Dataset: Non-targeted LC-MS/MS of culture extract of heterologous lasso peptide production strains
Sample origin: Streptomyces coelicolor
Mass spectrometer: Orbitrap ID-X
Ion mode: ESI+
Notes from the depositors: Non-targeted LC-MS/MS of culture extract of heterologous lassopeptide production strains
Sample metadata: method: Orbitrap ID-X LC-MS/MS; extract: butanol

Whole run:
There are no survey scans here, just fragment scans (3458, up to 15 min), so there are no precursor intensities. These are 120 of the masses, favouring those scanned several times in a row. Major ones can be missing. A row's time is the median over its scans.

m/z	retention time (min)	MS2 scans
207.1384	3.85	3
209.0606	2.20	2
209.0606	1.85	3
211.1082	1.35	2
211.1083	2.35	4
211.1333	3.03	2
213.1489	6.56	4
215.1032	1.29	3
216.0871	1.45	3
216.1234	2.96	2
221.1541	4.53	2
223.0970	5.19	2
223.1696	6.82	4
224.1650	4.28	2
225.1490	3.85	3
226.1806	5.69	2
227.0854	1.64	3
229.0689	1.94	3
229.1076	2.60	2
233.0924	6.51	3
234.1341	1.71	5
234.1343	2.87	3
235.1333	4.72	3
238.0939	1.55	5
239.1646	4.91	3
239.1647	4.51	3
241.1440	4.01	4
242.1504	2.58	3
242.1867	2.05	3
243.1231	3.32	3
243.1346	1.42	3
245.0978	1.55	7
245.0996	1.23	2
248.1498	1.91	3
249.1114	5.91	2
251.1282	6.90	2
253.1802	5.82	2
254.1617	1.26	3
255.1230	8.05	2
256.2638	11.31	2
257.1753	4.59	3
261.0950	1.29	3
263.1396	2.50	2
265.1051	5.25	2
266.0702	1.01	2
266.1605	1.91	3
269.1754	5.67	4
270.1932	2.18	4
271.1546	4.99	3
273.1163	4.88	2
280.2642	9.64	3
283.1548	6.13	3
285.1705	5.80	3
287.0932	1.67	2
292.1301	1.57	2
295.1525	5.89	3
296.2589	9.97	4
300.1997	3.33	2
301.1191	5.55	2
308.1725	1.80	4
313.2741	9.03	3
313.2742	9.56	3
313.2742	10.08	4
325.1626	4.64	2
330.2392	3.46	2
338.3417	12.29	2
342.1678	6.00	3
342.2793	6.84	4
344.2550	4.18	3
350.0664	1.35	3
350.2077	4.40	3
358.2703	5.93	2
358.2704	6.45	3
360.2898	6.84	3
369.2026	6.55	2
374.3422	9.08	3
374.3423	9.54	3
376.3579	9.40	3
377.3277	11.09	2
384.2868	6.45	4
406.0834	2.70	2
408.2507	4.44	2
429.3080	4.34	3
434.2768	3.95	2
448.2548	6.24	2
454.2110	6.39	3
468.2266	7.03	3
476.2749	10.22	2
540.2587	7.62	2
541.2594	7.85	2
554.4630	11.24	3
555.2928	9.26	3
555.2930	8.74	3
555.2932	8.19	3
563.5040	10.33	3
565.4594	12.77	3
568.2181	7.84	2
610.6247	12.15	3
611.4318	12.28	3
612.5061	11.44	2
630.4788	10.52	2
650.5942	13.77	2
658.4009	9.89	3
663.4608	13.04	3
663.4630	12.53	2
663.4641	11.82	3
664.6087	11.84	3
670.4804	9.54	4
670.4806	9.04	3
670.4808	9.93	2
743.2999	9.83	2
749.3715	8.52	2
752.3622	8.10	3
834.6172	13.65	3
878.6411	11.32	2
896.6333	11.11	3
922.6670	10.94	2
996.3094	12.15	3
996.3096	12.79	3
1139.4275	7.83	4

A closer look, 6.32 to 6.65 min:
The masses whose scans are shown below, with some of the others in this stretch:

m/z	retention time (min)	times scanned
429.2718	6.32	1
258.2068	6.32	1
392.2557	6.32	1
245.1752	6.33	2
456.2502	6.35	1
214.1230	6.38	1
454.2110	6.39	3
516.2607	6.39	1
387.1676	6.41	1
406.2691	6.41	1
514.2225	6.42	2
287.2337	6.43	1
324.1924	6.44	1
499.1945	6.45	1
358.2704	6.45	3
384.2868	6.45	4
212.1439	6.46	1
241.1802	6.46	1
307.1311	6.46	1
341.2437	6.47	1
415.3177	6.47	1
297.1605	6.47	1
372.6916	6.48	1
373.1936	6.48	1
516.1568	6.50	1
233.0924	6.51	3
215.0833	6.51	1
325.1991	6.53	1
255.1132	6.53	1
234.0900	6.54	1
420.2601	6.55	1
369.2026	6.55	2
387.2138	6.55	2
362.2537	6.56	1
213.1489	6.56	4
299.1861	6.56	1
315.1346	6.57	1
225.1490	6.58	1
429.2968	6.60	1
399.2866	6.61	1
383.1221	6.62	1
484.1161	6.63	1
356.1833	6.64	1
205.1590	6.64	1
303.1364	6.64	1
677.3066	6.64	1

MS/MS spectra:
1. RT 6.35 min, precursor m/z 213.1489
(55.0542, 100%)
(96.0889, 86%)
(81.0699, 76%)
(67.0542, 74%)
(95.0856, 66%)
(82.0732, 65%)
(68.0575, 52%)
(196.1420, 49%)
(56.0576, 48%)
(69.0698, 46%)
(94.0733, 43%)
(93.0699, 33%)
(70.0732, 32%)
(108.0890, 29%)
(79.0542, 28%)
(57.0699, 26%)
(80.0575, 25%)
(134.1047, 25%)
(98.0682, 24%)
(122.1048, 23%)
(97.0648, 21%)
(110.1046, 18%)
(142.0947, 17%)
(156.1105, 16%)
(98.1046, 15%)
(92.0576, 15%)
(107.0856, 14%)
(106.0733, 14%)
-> Ion formula C12H21O3+; adduct and structure open. Much of the strong signal is not assigned to this ion.

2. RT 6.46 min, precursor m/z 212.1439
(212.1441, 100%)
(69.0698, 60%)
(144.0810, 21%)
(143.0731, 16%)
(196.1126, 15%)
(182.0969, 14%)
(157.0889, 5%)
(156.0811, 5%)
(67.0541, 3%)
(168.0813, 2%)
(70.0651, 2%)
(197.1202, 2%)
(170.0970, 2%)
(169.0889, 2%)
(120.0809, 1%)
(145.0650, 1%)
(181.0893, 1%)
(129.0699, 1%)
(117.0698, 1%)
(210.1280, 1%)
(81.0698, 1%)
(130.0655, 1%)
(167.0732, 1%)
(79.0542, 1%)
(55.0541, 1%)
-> Ion formula C15H18N+; adduct and structure open. Estimated probability 0.99.
Annotated peaks:
  m/z 67.0541 C5H7+
  m/z 69.0698 C5H9+
  m/z 143.0731 C10H9N+•
  m/z 144.0810 C10H10N+
  m/z 156.0811 C11H10N+
  m/z 182.0969 C13H12N+
  m/z 196.1126 C14H14N+
  m/z 212.1441 C15H18N+ precursor

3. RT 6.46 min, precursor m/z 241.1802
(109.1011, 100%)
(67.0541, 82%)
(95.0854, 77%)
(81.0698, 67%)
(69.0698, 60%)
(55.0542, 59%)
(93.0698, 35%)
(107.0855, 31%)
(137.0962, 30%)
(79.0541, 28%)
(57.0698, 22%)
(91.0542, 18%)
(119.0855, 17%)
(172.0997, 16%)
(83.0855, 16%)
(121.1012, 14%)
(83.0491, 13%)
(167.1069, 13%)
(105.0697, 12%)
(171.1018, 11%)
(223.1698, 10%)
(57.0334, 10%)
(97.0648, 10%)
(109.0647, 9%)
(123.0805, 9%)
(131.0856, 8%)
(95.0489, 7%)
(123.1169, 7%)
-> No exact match. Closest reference: FA 18:1;O2 ([M+H-H2O]+ 297.2424), shifted by -56.0626 (-C4H8). That gives C14H25O3+. The scaffold is a hypothesis.
Annotated peaks:
  m/z 55.0542 C4H7+
  m/z 57.0334 C3H5O+
  m/z 57.0698 C4H9+
  m/z 67.0541 C5H7+
  m/z 69.0698 C5H9+
  m/z 79.0541 C6H7+
  m/z 81.0698 C6H9+
  m/z 83.0491 C5H7O+
  m/z 83.0855 C6H11+
  m/z 91.0542 C7H7+
  m/z 93.0698 C7H9+
  m/z 95.0854 C7H11+
  m/z 97.0648 C6H9O+
  m/z 105.0697 C8H9+
  m/z 107.0855 C8H11+
  m/z 109.1011 C8H13+
  m/z 119.0855 C9H11+
  m/z 121.1012 C9H13+
  m/z 123.1169 C9H15+
  m/z 131.0856 C10H11+
  m/z 223.1698 C14H23O2+

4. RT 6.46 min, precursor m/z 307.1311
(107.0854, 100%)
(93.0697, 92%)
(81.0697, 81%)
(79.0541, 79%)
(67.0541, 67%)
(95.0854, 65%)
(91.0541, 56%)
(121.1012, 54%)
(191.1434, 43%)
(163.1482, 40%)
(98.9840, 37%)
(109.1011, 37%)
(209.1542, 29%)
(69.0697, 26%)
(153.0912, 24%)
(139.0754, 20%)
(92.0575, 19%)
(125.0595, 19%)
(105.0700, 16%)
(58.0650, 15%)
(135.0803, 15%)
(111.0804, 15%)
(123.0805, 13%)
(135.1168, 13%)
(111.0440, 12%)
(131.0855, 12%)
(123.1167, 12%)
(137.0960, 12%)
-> Neutral losses: H3PO4 to 209.1542. By mass alone: 163.1482 C12H19+, 153.0912 C9H13O2+, 137.0960 C9H13O+, 135.1168 C10H15+, 135.0803 C9H11O+, 131.0855 C10H11+, 125.0595 C7H9O2+, 123.1167 C9H15+, 123.0805 C8H11O+, 121.1012 C9H13+, 111.0804 C7H11O+, 111.0440 C6H7O2+, 109.1011 C8H13+, 107.0854 C8H11+, 105.0700 C8H9+, 95.0854 C7H11+, 93.0697 C7H9+, 91.0541 C7H7+, 81.0697 C6H9+, 79.0541 C6H7+, 69.0697 C5H9+, 67.0541 C5H7+, 58.0650 C3H8N+. Possible markers: 91.0541 (benzyl or tropylium).

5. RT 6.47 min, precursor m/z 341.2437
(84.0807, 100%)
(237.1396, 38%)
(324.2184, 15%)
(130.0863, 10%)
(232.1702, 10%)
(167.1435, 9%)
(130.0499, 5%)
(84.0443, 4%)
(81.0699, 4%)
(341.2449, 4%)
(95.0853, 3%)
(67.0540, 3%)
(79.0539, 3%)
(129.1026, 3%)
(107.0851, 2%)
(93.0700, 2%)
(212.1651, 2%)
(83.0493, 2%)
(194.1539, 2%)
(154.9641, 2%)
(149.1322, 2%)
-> Likely the lipid FA 13:1 amide of glutamine (C18H32N2O4, [M+H]+). Estimated probability 0.76.
Annotated peaks:
  m/z 81.0699 C6H9+
  m/z 84.0443 C4H6NO+
  m/z 84.0807 C5H10N+
  m/z 130.0499 C5H8NO3+
  m/z 130.0863 C6H12NO2+
  m/z 167.1435 C11H19O+
  m/z 232.1702 C15H22NO+
  m/z 341.2449 C18H33N2O4+ precursor

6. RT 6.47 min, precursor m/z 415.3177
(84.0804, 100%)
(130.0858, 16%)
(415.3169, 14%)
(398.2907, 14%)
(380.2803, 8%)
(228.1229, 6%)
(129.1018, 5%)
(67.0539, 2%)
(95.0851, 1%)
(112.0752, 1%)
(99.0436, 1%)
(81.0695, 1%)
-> C22H43N2O5+; most likely C22H42N2O5 as [M+H]+. No structure assigned. Estimated probability 0.89.
Annotated peaks:
  m/z 84.0804 C5H10N+
  m/z 129.1018 C6H13N2O+
  m/z 130.0858 C6H12NO2+
  m/z 228.1229 C11H18NO4+
  m/z 380.2803 C22H38NO4+
  m/z 398.2907 C22H40NO5+
  m/z 415.3169 C22H43N2O5+ precursor

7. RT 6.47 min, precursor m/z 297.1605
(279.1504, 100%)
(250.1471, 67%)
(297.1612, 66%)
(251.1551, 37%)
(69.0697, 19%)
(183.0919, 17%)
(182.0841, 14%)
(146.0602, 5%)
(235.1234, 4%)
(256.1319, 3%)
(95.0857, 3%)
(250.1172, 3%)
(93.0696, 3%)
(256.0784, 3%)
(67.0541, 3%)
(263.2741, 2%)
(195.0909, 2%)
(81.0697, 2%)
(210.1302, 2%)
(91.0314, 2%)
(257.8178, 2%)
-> C18H21N2O2+; most likely C18H20N2O2 as [M+H]+. No structure assigned. Estimated probability 0.79.
Annotated peaks:
  m/z 69.0697 C5H9+
  m/z 146.0602 C9H8NO+
  m/z 182.0841 C12H10N2+•
  m/z 183.0919 C12H11N2+
  m/z 250.1471 C17H18N2+•
  m/z 251.1551 C17H19N2+
  m/z 297.1612 C18H21N2O2+ precursor
Possible structures for C18H20N2O2 [M+H]+ (probability):
  CC12CCC(c3c(C(=O)O)nn(-c4ccccc4)c31)C2(C)C: 38%
  not listed: 62%

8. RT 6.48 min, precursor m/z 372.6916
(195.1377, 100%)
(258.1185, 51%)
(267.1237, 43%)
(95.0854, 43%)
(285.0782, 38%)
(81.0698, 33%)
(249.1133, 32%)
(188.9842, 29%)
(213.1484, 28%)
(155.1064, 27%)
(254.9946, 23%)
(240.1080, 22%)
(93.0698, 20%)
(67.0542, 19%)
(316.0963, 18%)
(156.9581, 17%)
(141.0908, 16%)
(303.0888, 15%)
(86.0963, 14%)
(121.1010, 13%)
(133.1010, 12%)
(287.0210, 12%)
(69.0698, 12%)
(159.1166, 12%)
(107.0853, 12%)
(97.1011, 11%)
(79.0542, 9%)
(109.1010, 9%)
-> By mass alone: 159.1166 C12H15+, 155.1064 C9H15O2+, 141.0908 C8H13O2+, 133.1010 C10H13+, 121.1010 C9H13+, 109.1010 C8H13+, 107.0853 C8H11+, 97.1011 C7H13+, 95.0854 C7H11+, 93.0698 C7H9+, 86.0963 C5H12N+, 81.0698 C6H9+, 79.0542 C6H7+, 69.0698 C5H9+, 67.0542 C5H7+.

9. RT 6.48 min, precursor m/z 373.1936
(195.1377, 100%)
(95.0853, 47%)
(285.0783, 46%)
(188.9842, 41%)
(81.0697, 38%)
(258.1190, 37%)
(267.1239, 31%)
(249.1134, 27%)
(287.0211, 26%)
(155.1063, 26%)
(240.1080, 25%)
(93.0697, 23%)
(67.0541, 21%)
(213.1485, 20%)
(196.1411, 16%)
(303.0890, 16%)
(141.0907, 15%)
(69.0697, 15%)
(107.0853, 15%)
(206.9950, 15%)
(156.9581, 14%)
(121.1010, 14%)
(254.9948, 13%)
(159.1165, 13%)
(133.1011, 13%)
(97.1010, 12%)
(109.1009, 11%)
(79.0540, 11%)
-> By mass alone: 159.1165 C12H15+, 155.1063 C9H15O2+, 141.0907 C8H13O2+, 133.1011 C10H13+, 121.1010 C9H13+, 109.1009 C8H13+, 107.0853 C8H11+, 97.1010 C7H13+, 95.0853 C7H11+, 93.0697 C7H9+, 81.0697 C6H9+, 79.0540 C6H7+, 69.0697 C5H9+, 67.0541 C5H7+.

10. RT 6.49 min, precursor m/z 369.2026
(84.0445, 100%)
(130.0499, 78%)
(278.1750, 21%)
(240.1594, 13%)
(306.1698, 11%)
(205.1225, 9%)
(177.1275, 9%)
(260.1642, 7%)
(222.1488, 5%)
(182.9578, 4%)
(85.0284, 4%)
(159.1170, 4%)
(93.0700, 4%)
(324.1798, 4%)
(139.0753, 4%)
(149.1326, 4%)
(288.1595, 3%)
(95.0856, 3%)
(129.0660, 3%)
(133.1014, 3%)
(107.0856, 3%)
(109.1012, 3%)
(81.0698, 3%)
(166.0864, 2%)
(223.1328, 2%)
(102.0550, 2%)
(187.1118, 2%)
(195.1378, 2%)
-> Best ion formula, uncertain: C18H29N2O6+. This scan alone may not settle the call. Estimated probability 0.80.
Annotated peaks:
  m/z 84.0445 C4H6NO+
  m/z 85.0284 C4H5O2+
  m/z 130.0499 C5H8NO3+
  m/z 177.1275 C12H17O+
  m/z 205.1225 C13H17O2+
  m/z 222.1488 C13H20NO2+
  m/z 240.1594 C13H22NO3+
  m/z 260.1642 C16H22NO2+
  m/z 278.1750 C16H24NO3+
  m/z 306.1698 C17H24NO4+

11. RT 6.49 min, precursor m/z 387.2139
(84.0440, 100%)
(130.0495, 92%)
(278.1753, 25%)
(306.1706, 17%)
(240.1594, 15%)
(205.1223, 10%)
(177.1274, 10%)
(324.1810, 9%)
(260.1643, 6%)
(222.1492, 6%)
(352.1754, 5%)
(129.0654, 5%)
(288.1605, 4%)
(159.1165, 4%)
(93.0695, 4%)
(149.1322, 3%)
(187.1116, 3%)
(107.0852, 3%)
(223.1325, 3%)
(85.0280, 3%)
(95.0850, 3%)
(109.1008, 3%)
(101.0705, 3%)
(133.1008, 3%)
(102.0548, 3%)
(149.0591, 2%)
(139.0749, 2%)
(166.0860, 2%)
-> C18H31N2O7+; most likely C18H30N2O7 as [M+H]+. No structure assigned. Estimated probability 0.87.
Annotated peaks:
  m/z 84.0440 C4H6NO+
  m/z 129.0654 C5H9N2O2+
  m/z 130.0495 C5H8NO3+
  m/z 159.1165 C12H15+
  m/z 177.1274 C12H17O+
  m/z 205.1223 C13H17O2+
  m/z 222.1492 C13H20NO2+
  m/z 240.1594 C13H22NO3+
  m/z 260.1643 C16H22NO2+
  m/z 278.1753 C16H24NO3+
  m/z 288.1605 C17H22NO3+
  m/z 306.1706 C17H24NO4+
  m/z 324.1810 C17H26NO5+
  m/z 352.1754 C18H26NO6+

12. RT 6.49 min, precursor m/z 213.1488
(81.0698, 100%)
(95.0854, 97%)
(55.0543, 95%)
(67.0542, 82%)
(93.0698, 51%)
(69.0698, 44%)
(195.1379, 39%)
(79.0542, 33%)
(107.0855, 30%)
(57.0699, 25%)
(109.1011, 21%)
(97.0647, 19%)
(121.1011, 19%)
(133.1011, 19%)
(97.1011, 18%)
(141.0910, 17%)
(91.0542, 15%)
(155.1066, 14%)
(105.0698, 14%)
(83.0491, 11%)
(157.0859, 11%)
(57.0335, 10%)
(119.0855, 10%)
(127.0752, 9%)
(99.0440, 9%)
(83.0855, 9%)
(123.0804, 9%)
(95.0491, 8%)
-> Ion formula C12H21O3+; adduct and structure open. Estimated probability 1.00.
Annotated peaks:
  m/z 55.0543 C4H7+
  m/z 57.0335 C3H5O+
  m/z 57.0699 C4H9+
  m/z 67.0542 C5H7+
  m/z 69.0698 C5H9+
  m/z 79.0542 C6H7+
  m/z 81.0698 C6H9+
  m/z 83.0491 C5H7O+
  m/z 83.0855 C6H11+
  m/z 91.0542 C7H7+
  m/z 93.0698 C7H9+
  m/z 95.0491 C6H7O+
  m/z 95.0854 C7H11+
  m/z 97.0647 C6H9O+
  m/z 97.1011 C7H13+
  m/z 99.0440 C5H7O2+
  m/z 105.0698 C8H9+
  m/z 107.0855 C8H11+
  m/z 109.1011 C8H13+
  m/z 119.0855 C9H11+
  m/z 121.1011 C9H13+
  m/z 123.0804 C8H11O+
  m/z 127.0752 C7H11O2+
  m/z 133.1011 C10H13+
  m/z 141.0910 C8H13O2+
  m/z 155.1066 C9H15O2+
  m/z 157.0859 C8H13O3+
  m/z 195.1379 C12H19O2+

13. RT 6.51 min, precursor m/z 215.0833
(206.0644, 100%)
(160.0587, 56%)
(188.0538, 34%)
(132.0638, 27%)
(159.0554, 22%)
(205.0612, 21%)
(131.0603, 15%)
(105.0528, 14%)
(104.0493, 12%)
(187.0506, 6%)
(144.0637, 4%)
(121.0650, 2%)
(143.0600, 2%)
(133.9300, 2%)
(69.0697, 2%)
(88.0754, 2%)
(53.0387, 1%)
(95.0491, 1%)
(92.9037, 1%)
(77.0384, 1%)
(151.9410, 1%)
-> By mass alone: 131.0603 C8H7N2+, 104.0493 C7H6N+.

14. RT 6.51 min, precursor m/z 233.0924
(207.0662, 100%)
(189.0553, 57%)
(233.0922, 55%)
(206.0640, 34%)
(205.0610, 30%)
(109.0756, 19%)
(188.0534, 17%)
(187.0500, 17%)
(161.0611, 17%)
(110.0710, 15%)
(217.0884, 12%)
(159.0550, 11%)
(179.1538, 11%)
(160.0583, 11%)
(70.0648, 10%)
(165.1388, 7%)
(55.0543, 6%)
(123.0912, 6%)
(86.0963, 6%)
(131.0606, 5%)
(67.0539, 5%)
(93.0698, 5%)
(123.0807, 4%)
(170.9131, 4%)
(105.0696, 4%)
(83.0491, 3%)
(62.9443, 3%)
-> Ion formula C12H13N2O3+; adduct and structure open. This scan alone may not settle the call.

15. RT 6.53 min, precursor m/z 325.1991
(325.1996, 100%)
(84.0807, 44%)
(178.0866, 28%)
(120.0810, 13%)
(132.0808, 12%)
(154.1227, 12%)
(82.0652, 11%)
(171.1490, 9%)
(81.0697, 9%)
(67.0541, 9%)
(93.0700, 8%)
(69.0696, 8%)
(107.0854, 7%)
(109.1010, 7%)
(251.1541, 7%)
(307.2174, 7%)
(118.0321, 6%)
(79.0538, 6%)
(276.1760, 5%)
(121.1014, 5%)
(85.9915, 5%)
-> By mass alone: 171.1490 C9H19N2O+, 154.1227 C9H16NO+, 132.0808 C9H10N+, 121.1014 C9H13+, 120.0810 C8H10N+, 109.1010 C8H13+, 107.0854 C8H11+, 93.0700 C7H9+, 84.0807 C5H10N+, 82.0652 C5H8N+, 81.0697 C6H9+, 79.0538 C6H7+, 69.0696 C5H9+, 67.0541 C5H7+. Possible markers: 120.0810 (phenylalanine immonium), 84.0807 (lysine or pipecolate immonium). Tentative formulas, best first: C14H25N6O3+, score 0.18.

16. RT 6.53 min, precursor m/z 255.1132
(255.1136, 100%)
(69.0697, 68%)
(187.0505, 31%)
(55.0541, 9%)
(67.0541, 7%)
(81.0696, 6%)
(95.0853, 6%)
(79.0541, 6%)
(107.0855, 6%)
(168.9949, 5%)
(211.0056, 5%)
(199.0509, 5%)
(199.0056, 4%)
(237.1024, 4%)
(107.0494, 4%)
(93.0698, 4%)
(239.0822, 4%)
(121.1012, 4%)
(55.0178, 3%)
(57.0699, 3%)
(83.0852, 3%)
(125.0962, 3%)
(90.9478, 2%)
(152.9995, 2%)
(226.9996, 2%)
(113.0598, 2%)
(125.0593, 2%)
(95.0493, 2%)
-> Best ion formula, uncertain: C15H15N2O2+. Estimated probability 0.88.
Annotated peaks:
  m/z 55.0178 C3H3O+
  m/z 55.0541 C4H7+
  m/z 57.0699 C4H9+
  m/z 67.0541 C5H7+
  m/z 69.0697 C5H9+
  m/z 79.0541 C6H7+
  m/z 81.0696 C6H9+
  m/z 93.0698 C7H9+
  m/z 95.0853 C7H11+
  m/z 107.0494 C7H7O+
  m/z 107.0855 C8H11+
  m/z 187.0505 C10H7N2O2+
  m/z 199.0509 C11H7N2O2+
  m/z 237.1024 C15H13N2O+
  m/z 239.0822 C14H11N2O2+
  m/z 255.1136 C15H15N2O2+ precursor

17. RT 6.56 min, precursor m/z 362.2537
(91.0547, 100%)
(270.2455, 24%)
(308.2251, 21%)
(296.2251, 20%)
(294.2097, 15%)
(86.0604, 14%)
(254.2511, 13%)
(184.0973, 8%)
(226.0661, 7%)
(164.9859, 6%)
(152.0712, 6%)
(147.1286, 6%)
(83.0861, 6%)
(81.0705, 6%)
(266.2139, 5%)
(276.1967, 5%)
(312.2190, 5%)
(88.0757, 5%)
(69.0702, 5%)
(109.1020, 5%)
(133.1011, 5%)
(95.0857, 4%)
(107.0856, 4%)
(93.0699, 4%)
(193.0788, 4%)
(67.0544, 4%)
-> Best ion formula, uncertain: C18H36NO6+. Estimated probability 0.58.
Annotated peaks:
  m/z 69.0702 C5H9+
  m/z 81.0705 C6H9+
  m/z 83.0861 C6H11+
  m/z 86.0604 C4H8NO+
  m/z 88.0757 C4H10NO+
  m/z 91.0547 C7H7+
  m/z 93.0699 C7H9+
  m/z 95.0857 C7H11+
  m/z 107.0856 C8H11+
  m/z 109.1020 C8H13+
  m/z 133.1011 C10H13+
  m/z 152.0712 C8H10NO2+
  m/z 184.0973 C9H14NO3+
  m/z 276.1967 C17H26NO2+
Possible structures (probability):
  Broussonetine F, O=C(CCCCO)CCCCCCCC(O)C1NC(CO)C(O)C1O as [M+H]+: 19%
  Gliomasolide D, CC(O)CCCC1CCCCCC(O)CC(O)C(O)C=CC(=O)O1 as [M+NH4]+: 6%
  delta14-10-PhytoF, CCC(O)C=CC1OC(C(O)CCCCCCCC(=O)O)CC1O as [M+NH4]+: 5%
  not listed: 70%

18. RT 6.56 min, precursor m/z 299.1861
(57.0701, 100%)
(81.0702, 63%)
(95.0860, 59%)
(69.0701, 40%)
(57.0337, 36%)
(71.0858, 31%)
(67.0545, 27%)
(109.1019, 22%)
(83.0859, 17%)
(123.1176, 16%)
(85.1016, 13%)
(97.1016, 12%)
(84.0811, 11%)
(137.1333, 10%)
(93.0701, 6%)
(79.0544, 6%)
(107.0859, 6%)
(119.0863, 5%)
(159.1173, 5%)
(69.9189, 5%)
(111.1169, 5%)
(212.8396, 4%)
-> By mass alone: 111.1169 C8H15+, 107.0859 C8H11+, 97.1016 C7H13+, 95.0860 C7H11+, 93.0701 C7H9+, 85.1016 C6H13+, 84.0811 C5H10N+, 83.0859 C6H11+, 81.0702 C6H9+, 79.0544 C6H7+, 71.0858 C5H11+, 69.0701 C5H9+, 67.0545 C5H7+, 57.0701 C4H9+, 57.0337 C3H5O+.

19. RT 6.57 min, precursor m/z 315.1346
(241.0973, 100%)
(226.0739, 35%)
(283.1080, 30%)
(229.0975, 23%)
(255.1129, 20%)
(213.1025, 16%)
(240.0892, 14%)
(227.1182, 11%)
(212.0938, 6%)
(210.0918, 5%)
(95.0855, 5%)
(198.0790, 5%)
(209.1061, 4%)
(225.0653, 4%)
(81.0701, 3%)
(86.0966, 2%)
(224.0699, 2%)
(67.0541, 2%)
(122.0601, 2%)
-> C17H19N2O4+; most likely C17H18N2O4 as [M+H]+. No structure assigned. Estimated probability 0.79.
Annotated peaks:
  m/z 95.0855 C7H11+
  m/z 210.0918 C14H12NO+
  m/z 213.1025 C13H13N2O+
  m/z 226.0739 C13H10N2O2+•
  m/z 227.1182 C14H15N2O+
  m/z 229.0975 C13H13N2O2+
  m/z 240.0892 C14H12N2O2+•
  m/z 241.0973 C14H13N2O2+
  m/z 255.1129 C15H15N2O2+
  m/z 283.1080 C16H15N2O3+

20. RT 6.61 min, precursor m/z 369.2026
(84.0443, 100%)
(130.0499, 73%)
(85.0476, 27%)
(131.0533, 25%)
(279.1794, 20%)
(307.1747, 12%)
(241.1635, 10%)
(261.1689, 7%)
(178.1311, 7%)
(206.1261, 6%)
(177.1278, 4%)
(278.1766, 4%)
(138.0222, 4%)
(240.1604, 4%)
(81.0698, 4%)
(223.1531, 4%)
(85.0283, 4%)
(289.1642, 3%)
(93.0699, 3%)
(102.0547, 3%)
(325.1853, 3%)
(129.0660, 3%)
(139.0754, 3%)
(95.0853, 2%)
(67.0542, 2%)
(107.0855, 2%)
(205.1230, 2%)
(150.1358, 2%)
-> C18H29N2O6+; most likely C18H28N2O6 as [M+H]+. No structure assigned. Estimated probability 0.83. Class: Carboxylic acids and derivatives.
Annotated peaks:
  m/z 81.0698 C6H9+
  m/z 84.0443 C4H6NO+
  m/z 130.0499 C5H8NO3+
  m/z 177.1278 C12H17O+
  m/z 261.1689 C13H25O5+

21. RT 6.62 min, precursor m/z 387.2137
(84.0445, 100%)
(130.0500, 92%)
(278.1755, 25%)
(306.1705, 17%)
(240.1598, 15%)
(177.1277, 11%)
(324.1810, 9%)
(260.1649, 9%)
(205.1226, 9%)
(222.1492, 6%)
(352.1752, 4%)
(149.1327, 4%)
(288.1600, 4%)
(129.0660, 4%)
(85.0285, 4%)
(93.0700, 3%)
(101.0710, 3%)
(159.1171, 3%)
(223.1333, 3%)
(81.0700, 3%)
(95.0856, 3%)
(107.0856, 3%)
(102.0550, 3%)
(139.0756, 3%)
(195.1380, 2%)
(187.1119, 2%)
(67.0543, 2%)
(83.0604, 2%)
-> C18H31N2O7+; most likely C18H30N2O7 as [M+H]+. No structure assigned. Estimated probability 0.87.
Annotated peaks:
  m/z 84.0445 C4H6NO+
  m/z 130.0500 C5H8NO3+
  m/z 149.1327 C11H17+
  m/z 177.1277 C12H17O+
  m/z 205.1226 C13H17O2+
  m/z 222.1492 C13H20NO2+
  m/z 240.1598 C13H22NO3+
  m/z 260.1649 C16H22NO2+
  m/z 278.1755 C16H24NO3+
  m/z 288.1600 C17H22NO3+
  m/z 306.1705 C17H24NO4+
  m/z 324.1810 C17H26NO5+
  m/z 352.1752 C18H26NO6+

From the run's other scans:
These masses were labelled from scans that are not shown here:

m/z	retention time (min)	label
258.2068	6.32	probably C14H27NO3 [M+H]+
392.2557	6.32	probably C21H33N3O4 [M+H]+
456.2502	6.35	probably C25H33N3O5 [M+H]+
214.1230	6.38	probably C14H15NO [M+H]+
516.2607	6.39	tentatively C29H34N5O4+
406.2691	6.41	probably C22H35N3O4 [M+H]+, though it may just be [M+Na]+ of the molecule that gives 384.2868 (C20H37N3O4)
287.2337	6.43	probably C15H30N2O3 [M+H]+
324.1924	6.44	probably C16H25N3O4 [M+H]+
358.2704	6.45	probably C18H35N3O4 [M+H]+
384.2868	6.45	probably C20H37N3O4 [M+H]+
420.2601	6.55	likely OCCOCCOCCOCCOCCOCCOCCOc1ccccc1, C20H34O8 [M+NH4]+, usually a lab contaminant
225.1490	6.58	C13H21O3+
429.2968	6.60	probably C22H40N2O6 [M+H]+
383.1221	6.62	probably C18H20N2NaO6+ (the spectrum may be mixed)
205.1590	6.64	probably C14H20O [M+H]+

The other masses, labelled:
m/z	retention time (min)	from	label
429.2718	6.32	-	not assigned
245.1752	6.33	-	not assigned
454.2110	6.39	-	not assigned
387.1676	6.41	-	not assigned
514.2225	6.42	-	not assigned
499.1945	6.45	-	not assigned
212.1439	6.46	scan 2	C15H18N+
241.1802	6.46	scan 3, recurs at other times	C14H25O3+ (perhaps background, or a peak's tail)
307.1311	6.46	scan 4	not assigned
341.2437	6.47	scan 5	likely FA 13:1 amide of glutamine, C18H32N2O4 [M+H]+
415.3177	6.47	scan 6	probably C22H42N2O5 [M+H]+
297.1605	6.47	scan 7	probably C18H20N2O2 [M+H]+
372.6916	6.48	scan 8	not assigned
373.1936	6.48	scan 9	not assigned
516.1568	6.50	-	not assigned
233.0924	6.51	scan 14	probably C12H13N2O3+
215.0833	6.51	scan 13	not assigned
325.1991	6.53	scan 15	not assigned
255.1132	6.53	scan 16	tentatively C15H15N2O2+
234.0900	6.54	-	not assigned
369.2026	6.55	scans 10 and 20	probably C18H28N2O6 [M+H]+
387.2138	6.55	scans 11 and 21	probably C18H30N2O7 [M+H]+
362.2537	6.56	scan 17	tentatively C18H36NO6+
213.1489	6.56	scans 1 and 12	probably C12H21O3+ (the spectrum may be mixed)
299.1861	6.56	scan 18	not assigned
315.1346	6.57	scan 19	probably C17H18N2O4 [M+H]+
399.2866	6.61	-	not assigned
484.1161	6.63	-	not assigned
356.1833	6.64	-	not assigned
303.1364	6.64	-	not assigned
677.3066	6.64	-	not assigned